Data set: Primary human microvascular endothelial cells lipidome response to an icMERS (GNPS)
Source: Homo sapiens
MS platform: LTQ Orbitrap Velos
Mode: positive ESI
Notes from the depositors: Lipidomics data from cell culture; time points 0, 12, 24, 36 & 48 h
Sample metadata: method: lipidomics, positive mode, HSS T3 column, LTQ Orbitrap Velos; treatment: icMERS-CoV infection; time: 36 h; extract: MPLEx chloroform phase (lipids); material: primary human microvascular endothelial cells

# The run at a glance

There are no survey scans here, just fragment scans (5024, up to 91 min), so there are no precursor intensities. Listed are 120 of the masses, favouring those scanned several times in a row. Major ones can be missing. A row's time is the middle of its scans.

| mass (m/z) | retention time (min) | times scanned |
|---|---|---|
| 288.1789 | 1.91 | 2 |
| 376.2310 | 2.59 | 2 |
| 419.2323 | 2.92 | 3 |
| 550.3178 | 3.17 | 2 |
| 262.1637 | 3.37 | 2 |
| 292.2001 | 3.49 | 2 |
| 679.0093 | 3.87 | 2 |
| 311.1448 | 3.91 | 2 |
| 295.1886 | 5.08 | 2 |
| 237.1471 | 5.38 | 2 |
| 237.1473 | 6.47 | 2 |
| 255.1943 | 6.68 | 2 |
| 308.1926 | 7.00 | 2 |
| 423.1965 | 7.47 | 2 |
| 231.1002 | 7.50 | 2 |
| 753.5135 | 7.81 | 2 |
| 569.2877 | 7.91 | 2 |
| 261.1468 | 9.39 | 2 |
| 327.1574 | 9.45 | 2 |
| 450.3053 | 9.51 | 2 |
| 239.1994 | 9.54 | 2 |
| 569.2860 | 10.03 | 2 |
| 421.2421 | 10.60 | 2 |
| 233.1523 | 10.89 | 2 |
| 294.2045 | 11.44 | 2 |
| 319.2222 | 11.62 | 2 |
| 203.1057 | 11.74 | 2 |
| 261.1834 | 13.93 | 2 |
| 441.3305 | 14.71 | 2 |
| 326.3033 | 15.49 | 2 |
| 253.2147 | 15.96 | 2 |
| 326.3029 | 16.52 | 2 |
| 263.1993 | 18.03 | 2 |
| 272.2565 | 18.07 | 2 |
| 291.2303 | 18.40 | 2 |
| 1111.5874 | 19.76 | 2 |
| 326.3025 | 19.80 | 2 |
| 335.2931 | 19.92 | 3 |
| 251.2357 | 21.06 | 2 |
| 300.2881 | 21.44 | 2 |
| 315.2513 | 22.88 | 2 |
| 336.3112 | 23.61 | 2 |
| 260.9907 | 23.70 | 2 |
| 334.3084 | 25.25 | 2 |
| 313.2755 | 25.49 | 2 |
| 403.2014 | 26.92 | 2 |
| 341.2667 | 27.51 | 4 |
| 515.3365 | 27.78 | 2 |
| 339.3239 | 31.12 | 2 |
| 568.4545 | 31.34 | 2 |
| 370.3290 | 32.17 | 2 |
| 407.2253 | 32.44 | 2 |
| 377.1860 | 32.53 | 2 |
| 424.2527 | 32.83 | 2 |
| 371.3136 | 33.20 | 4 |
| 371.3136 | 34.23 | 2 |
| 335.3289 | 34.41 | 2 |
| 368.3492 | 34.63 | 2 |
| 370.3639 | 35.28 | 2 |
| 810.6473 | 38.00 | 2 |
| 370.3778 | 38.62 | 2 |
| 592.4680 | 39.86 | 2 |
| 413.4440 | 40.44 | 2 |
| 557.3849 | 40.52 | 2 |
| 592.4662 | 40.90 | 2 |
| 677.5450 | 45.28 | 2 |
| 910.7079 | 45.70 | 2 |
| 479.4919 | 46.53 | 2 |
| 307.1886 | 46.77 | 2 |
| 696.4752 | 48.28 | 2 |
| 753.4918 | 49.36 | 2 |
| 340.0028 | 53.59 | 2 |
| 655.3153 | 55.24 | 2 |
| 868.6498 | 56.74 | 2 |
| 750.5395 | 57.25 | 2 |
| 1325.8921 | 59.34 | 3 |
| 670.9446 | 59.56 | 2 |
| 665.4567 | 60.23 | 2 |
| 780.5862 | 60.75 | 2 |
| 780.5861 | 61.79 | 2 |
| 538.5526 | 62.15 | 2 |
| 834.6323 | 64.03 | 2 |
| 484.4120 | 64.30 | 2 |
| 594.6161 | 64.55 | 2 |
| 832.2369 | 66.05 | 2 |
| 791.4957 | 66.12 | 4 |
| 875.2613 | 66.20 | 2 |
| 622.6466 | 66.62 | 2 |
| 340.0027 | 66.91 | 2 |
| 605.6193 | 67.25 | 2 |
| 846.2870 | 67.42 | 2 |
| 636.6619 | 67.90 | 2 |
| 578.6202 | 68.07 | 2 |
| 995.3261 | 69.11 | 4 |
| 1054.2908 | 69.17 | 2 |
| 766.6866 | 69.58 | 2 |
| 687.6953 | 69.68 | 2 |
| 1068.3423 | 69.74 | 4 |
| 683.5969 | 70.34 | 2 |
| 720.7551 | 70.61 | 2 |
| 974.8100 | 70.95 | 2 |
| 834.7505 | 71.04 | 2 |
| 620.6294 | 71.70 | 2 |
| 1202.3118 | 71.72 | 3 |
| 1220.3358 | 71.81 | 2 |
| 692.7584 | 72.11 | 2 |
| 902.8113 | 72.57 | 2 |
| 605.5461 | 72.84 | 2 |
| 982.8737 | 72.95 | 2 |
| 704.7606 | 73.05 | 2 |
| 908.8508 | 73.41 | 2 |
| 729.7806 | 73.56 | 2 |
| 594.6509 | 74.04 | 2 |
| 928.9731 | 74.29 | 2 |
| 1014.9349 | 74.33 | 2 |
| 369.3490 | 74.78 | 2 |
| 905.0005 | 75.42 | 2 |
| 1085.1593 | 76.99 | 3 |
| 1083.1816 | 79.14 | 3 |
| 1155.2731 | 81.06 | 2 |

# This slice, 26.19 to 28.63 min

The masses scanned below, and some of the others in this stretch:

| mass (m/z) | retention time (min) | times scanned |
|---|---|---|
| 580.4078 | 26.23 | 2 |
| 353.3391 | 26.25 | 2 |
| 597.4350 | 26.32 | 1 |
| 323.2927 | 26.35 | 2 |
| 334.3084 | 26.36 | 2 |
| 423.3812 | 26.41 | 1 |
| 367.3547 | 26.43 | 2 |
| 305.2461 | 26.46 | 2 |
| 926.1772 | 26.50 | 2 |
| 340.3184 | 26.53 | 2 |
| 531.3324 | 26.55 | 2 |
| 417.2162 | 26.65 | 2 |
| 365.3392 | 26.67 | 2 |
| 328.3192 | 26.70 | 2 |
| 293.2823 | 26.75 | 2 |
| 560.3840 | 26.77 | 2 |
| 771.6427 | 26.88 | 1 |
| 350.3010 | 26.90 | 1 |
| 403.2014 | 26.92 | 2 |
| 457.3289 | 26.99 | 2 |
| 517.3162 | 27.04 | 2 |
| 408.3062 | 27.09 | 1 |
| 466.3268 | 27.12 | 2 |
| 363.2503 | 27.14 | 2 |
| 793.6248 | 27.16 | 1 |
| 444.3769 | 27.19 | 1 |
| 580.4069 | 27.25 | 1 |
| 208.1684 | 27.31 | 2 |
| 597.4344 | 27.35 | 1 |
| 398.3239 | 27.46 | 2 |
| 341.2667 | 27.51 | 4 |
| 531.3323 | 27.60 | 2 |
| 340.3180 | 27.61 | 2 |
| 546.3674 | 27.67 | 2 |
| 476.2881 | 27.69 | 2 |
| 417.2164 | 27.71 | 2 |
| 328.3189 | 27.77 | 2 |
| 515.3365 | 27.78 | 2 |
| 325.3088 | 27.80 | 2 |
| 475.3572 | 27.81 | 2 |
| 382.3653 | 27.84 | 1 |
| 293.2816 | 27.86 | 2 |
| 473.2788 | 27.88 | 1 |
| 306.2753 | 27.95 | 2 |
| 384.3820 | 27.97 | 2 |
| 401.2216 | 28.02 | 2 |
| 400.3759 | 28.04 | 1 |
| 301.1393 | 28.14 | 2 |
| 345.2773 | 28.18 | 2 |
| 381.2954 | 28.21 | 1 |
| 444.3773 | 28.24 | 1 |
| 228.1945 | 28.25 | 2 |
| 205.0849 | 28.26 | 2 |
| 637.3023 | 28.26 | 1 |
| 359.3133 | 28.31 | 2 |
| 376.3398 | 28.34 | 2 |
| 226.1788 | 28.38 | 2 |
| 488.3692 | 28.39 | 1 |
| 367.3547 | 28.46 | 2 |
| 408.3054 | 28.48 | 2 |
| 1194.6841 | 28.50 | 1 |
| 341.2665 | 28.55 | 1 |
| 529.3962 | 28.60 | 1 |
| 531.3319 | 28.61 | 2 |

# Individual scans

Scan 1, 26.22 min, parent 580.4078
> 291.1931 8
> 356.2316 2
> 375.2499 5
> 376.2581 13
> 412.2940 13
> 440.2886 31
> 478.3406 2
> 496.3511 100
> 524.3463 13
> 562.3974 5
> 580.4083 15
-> Best ion formula, uncertain: C35H54N3O4+. Estimated probability 0.61.
Peaks:
  m/z 580.4083 precursor
  m/z 562.3974 C35H52N3O3+ (loss of H2O)
  m/z 524.3463 C31H46N3O4+ (loss of C4H8)
  m/z 496.3511 C30H46N3O3+ (loss of C5H8O)
  m/z 440.2886 C26H38N3O3+
  m/z 412.2940 C25H38N3O2+
  m/z 376.2581 C21H34N3O3+

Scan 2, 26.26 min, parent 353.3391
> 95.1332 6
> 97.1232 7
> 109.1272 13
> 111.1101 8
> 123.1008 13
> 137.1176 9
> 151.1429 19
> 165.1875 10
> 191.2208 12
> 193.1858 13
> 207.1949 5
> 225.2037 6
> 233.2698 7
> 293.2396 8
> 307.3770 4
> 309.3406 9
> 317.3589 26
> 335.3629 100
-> The ion is C23H45O2+. A better scan would help confirm this. Much of the strong signal is not assigned to this ion.

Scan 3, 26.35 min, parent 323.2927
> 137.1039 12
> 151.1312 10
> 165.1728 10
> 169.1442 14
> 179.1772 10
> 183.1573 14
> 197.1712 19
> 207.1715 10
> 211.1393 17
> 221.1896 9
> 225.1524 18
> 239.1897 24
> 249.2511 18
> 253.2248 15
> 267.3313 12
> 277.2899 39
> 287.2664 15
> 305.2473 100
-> The ion is C21H39O2+. A better scan would help confirm this. Much of the strong signal is not assigned to this ion.

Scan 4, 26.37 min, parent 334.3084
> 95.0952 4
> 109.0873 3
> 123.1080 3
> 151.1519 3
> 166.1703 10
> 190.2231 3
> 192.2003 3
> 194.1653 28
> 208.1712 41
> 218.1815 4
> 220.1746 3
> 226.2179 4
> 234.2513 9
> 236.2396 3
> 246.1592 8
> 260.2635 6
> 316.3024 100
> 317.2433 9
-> Best ion formula, uncertain: C22H40NO+.

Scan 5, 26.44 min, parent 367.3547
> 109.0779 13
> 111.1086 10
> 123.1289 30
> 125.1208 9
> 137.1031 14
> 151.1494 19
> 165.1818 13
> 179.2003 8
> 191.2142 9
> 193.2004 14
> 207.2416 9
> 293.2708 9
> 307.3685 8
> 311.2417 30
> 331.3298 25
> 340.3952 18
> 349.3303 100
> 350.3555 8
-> The ion is C24H47O2+. A better scan would help confirm this. Much of the strong signal is not assigned to this ion.

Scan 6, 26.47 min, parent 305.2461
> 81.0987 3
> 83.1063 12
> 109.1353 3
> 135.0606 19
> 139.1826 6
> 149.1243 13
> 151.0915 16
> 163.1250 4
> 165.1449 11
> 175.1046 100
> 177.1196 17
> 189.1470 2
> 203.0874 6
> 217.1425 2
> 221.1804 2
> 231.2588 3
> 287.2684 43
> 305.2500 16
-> The ion is C20H33O2+. A better scan would help confirm this. Much of the strong signal is not assigned to this ion.

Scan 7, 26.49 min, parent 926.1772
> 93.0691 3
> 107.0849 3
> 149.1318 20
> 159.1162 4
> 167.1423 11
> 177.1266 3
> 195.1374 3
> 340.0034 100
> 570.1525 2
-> Low-mass fragments fit 167.1423 C11H19O+, 149.1318 C11H17+.

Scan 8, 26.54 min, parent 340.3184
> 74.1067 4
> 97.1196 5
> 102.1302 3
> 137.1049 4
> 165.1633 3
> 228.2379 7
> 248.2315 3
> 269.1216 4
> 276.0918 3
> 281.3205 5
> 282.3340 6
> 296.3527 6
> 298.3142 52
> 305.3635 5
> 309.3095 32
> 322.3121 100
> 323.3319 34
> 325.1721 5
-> Best ion formula, uncertain: C21H42NO2+.

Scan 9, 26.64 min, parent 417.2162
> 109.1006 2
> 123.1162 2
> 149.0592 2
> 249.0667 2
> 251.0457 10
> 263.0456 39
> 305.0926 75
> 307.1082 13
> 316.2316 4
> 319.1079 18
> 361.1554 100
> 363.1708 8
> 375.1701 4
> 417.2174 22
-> Tentative formulas, best first: C24H34O4P+, score 0.41. Precursor loses C4H8 to 361.1554.

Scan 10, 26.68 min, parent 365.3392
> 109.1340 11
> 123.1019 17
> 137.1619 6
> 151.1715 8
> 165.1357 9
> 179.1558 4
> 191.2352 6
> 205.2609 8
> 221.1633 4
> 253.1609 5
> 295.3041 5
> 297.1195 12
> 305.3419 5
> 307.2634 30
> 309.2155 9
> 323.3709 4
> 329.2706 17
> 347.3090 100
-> The ion is C24H45O2+. A better scan would help confirm this. Much of the strong signal is not assigned to this ion.

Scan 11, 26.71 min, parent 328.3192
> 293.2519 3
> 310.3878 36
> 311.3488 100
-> The ion is C20H42NO2+. Much of the strong signal is not assigned to this ion.

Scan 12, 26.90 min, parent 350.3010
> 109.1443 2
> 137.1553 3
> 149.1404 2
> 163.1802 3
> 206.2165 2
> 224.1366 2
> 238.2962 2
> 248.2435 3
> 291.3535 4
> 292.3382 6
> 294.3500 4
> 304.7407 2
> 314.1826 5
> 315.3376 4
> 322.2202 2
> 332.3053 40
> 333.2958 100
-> Best ion formula, uncertain: C20H41NNaO2+. Another ion of the same compound would help confirm this.

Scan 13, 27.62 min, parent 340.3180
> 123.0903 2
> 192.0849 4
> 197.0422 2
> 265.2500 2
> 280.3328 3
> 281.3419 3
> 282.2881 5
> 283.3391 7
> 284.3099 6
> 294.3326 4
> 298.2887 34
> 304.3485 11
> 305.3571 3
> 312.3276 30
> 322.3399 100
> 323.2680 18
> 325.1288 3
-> The ion is C21H42NO2+. A better scan would help confirm this.

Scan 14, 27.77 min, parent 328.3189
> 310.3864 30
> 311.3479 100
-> The ion is C20H42NO2+. Much of the strong signal is not assigned to this ion.

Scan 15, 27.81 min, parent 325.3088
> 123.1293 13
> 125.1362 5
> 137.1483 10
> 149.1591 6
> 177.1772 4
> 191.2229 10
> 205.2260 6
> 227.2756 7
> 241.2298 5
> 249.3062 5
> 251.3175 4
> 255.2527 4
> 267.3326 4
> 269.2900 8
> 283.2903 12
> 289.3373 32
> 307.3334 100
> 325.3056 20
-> The ion is C21H41O2+. A better scan would help confirm this. Much of the strong signal is not assigned to this ion.

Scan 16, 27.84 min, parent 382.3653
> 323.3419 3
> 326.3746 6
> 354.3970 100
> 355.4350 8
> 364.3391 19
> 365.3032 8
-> Best ion formula, uncertain: C24H48NO2+. A better scan would help confirm this.

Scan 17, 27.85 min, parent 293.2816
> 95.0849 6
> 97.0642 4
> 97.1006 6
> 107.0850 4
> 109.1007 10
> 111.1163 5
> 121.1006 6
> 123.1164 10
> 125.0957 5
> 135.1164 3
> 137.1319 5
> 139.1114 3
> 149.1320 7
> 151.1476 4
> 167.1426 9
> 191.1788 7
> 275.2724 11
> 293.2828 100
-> The ion is C20H37O+. Estimated probability 1.00.
Peaks:
  m/z 293.2828 precursor
  m/z 275.2724 C20H35+ (loss of H2O)
  m/z 191.1788 C14H23+
  m/z 167.1426 C11H19O+
  m/z 151.1476 C11H19+
  m/z 149.1320 C11H17+
  m/z 139.1114 C9H15O+
  m/z 137.1319 C10H17+
  m/z 135.1164 C10H15+
  m/z 125.0957 C8H13O+
  m/z 123.1164 C9H15+
  m/z 121.1006 C9H13+
  m/z 111.1163 C8H15+
  m/z 109.1007 C8H13+
  m/z 107.0850 C8H11+
  m/z 97.1006 C7H13+
  m/z 97.0642 C6H9O+
  m/z 95.0849 C7H11+

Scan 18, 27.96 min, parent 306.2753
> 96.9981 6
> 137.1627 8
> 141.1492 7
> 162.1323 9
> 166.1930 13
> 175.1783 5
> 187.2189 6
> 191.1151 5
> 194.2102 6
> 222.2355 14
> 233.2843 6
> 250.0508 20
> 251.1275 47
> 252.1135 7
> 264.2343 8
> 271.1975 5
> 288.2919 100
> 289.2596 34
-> Best ion formula, uncertain: C18H37NNaO+. Another ion of the same compound would help confirm this.

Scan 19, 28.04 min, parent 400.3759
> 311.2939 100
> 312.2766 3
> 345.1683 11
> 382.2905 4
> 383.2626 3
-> The ion is C24H50NO3+. Estimated probability 0.96.
Peaks:
  m/z 311.2939 C20H39O2+ (loss of C4H11NO)

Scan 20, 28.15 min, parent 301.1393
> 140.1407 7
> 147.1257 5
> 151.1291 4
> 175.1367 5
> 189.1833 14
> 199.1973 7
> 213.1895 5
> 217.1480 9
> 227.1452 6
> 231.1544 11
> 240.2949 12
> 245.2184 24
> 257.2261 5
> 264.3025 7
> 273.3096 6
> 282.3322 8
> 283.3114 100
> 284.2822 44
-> Best ion formula, uncertain: C16H22NaO4+. A better scan would help confirm this.

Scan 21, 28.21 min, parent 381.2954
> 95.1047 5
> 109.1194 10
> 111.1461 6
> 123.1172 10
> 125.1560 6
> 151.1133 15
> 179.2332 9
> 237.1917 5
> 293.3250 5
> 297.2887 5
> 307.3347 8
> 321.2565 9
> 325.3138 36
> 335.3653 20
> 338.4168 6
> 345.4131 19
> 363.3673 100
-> Best ion formula, uncertain: C21H42NaO4+. A better scan would help confirm this.

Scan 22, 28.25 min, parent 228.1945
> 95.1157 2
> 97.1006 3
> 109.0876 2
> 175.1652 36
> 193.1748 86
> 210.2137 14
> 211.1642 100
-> The ion is C13H26NO2+. A better scan would help confirm this. Much of the strong signal is not assigned to this ion.

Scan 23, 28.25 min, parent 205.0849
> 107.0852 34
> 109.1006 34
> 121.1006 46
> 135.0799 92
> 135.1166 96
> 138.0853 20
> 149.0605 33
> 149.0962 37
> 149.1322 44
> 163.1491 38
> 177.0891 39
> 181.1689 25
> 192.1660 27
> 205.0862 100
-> The ion is C12H13O3+.

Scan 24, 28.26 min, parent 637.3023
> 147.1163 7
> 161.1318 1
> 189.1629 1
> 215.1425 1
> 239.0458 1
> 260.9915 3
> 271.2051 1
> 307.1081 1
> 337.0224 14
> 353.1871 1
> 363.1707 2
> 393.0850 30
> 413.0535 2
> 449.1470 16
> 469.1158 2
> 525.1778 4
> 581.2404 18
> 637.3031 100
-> Best ion formula, uncertain: C33H51O8P2+. Estimated probability 0.61.
Peaks:
  m/z 637.3031 precursor
  m/z 581.2404 C29H43O8P2+ (loss of C4H8)
  m/z 525.1778 C25H35O8P2+
  m/z 469.1158 C21H27O8P2+
  m/z 449.1470 C19H31O8P2+
  m/z 413.0535 C17H19O8P2+
  m/z 393.0850 C15H23O8P2+
  m/z 363.1707 C20H28O4P+
  m/z 337.0224 C11H15O8P2+
  m/z 307.1081 C16H20O4P+
  m/z 260.9915 C5H11O8P2+
  m/z 147.1163 C11H15+
Candidates for C33H50O8P2 [M+H]+, with the chance of each:
  CC(C)(C)c1ccc(OP2(=O)OCC3(CO2)COP(=O)(Oc2ccc(C(C)(C)C)cc2C(C)(C)C)OC3)c(C(C)(C)C)c1 41%
  not listed 59%

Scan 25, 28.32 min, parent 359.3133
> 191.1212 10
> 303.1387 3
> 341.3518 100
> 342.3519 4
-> The ion is C21H43O4+. A better scan would help confirm this. Much of the strong signal is not assigned to this ion.

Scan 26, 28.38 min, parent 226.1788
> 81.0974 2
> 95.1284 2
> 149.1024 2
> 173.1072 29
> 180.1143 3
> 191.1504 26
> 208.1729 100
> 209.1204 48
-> Best ion formula, uncertain: C13H24NO2+. Much of the strong signal is not assigned to this ion.

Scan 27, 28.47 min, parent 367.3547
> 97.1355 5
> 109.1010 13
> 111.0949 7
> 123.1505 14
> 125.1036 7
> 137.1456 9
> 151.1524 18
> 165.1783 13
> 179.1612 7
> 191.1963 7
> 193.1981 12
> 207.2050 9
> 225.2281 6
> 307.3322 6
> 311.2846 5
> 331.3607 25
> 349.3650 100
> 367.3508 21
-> The ion is C24H47O2+. A better scan would help confirm this. Much of the strong signal is not assigned to this ion.

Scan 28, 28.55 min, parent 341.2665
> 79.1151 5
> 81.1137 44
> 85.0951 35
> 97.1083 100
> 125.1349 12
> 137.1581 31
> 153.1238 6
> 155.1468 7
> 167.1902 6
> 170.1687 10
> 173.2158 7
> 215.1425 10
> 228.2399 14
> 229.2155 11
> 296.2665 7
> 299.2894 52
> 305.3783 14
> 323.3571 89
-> Best ion formula, uncertain: C20H37O4+. A better scan would help confirm this.

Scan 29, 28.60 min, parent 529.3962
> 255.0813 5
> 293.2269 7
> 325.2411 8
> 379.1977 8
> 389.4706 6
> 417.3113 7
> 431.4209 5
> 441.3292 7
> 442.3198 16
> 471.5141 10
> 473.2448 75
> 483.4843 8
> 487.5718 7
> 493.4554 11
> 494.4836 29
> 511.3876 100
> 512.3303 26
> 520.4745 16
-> Best ion formula, uncertain: C32H53N2O4+.

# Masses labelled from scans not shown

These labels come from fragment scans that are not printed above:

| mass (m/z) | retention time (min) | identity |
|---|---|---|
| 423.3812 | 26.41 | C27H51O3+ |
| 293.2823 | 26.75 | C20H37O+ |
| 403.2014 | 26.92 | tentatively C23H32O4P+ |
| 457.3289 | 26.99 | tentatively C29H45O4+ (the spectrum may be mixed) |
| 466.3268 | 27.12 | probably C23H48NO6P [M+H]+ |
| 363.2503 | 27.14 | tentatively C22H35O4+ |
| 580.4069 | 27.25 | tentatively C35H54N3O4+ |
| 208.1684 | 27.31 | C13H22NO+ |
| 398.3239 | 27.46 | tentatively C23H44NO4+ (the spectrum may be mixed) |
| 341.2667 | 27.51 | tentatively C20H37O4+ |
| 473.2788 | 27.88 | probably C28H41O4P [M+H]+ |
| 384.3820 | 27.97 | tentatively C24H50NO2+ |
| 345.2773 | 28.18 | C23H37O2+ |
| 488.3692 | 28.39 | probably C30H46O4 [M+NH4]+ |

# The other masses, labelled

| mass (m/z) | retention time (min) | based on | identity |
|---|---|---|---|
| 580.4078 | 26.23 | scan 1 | tentatively C35H54N3O4+ |
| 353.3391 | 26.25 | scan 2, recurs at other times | probably C23H45O2+ (the spectrum may be mixed) (perhaps background, or a peak's tail) |
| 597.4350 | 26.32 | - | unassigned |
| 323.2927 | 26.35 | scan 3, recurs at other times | probably C21H39O2+ (the spectrum may be mixed) (perhaps background, or a peak's tail) |
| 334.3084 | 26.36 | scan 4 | tentatively C22H40NO+ |
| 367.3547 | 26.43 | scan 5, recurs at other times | probably C24H47O2+ (the spectrum may be mixed) (perhaps background, or a peak's tail) |
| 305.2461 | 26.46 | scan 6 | probably C20H33O2+ (the spectrum may be mixed) |
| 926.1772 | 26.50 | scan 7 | unassigned |
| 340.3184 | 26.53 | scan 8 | tentatively C21H42NO2+ |
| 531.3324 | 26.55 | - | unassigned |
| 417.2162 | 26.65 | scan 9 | unassigned |
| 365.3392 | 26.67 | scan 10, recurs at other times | probably C24H45O2+ (the spectrum may be mixed) (perhaps background, or a peak's tail) |
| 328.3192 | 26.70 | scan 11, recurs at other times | probably C20H42NO2+ (the spectrum may be mixed) (perhaps background, or a peak's tail) |
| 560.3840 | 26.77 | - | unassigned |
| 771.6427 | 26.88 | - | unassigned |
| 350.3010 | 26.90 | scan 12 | tentatively C20H41NNaO2+ |
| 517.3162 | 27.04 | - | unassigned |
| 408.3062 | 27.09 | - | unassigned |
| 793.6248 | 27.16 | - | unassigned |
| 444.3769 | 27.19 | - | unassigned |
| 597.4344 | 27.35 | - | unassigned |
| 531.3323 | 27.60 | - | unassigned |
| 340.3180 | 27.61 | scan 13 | probably C21H42NO2+ |
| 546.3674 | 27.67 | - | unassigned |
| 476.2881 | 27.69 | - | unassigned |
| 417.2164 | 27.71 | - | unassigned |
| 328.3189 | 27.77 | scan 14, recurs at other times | probably C20H42NO2+ (the spectrum may be mixed) (perhaps background, or a peak's tail) |
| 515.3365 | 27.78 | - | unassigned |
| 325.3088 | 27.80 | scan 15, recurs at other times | probably C21H41O2+ (the spectrum may be mixed) (perhaps background, or a peak's tail) |
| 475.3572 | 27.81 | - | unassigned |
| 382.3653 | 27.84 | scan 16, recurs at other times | tentatively C24H48NO2+ (perhaps background, or a peak's tail) |
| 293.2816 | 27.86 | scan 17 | C20H37O+ |
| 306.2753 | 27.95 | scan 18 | tentatively C18H37NNaO+ |
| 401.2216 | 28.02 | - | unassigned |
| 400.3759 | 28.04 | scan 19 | C24H50NO3+ |
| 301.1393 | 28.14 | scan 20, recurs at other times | tentatively C16H22NaO4+ (perhaps background, or a peak's tail) |
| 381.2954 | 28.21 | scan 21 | tentatively C21H42NaO4+ |
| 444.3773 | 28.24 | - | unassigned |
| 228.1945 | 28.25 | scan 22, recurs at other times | probably C13H26NO2+ (the spectrum may be mixed) (perhaps background, or a peak's tail) |
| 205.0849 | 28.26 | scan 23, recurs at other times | probably C12H13O3+ (perhaps background, or a peak's tail) |
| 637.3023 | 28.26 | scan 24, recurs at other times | tentatively C33H51O8P2+ (perhaps background, or a peak's tail) |
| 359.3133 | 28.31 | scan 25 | probably C21H43O4+ (the spectrum may be mixed) |
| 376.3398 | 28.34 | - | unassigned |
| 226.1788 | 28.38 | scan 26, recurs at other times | tentatively C13H24NO2+ (the spectrum may be mixed) (perhaps background, or a peak's tail) |
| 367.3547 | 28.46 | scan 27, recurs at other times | probably C24H47O2+ (the spectrum may be mixed) (perhaps background, or a peak's tail) |
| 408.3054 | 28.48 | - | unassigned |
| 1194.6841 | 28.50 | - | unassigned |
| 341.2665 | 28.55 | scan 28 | tentatively C20H37O4+ |
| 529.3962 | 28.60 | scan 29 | tentatively C32H53N2O4+ |
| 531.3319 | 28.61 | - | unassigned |